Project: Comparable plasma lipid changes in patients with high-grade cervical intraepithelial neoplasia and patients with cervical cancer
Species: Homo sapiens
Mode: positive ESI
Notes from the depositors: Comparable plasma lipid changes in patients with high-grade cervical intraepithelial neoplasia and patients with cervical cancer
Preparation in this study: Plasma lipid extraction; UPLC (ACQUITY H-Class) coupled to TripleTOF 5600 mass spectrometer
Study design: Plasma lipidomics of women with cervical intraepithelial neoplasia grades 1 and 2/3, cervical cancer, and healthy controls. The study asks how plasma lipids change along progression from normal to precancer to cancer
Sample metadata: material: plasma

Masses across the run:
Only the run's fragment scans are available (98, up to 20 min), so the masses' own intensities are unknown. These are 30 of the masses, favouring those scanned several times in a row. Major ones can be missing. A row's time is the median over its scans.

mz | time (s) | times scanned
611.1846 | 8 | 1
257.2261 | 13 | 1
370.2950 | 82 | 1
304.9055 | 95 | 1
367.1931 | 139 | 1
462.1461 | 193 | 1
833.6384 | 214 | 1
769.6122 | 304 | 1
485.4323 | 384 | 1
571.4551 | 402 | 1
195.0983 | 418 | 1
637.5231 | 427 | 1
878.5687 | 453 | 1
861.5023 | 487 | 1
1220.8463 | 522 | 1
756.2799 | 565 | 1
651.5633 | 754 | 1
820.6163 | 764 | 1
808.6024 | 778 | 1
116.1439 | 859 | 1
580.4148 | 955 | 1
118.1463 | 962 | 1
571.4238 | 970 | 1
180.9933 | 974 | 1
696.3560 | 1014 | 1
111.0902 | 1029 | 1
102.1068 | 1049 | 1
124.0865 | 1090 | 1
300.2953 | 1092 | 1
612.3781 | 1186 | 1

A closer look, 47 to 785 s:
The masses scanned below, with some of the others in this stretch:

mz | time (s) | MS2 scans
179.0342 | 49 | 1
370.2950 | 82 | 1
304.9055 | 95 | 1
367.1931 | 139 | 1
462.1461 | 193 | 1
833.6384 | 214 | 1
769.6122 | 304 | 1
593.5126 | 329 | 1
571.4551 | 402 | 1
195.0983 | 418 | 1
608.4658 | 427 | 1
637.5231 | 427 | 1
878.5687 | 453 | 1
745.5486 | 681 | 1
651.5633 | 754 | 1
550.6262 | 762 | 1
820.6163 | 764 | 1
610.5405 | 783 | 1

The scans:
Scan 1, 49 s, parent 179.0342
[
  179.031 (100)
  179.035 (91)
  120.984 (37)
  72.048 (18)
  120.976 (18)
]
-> Reads as inorganic or metal-containing ion. Confidence 0.65.

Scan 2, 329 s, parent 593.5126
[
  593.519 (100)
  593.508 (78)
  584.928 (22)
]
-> Reads as inorganic or metal-containing ion. This scan alone may not settle the call. Confidence 0.76.

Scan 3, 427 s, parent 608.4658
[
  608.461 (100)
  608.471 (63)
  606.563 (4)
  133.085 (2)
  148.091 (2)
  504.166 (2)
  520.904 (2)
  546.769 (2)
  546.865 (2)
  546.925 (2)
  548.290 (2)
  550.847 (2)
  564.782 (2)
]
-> Best ion formula, uncertain: C32H67NO7P+. This scan alone may not settle the call.

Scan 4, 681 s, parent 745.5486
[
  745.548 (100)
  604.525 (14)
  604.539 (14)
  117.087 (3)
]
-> A weak lead: PC 32:3, C40H74NO8P, [M+NH4]+. This scan alone may not settle the call. Confidence 0.66.
Assigned peaks: 745.548 C40H78N2O8P+ (precursor) | 604.539 C35H75NO4P+

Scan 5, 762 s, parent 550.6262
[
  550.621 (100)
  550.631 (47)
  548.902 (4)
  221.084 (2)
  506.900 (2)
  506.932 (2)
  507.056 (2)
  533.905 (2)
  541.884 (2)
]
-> Reads as inorganic or metal-containing ion. Confidence 0.65.

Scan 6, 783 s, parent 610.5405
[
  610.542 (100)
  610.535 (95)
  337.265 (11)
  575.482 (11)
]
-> Best ion formula, uncertain: C37H72NO5+.

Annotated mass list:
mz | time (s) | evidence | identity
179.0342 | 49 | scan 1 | probably an inorganic or metal-containing ion
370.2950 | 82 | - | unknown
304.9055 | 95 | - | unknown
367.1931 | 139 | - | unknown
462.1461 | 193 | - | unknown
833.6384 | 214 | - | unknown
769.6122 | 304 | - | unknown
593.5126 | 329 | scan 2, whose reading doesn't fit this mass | unknown
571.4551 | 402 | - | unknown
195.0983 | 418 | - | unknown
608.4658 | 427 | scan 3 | tentatively C32H67NO7P+
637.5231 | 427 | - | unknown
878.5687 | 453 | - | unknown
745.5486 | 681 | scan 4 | tentatively PC 32:3, C40H74NO8P [M+NH4]+
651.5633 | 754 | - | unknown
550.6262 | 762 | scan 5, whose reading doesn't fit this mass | unknown
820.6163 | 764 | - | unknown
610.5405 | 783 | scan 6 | tentatively C37H72NO5+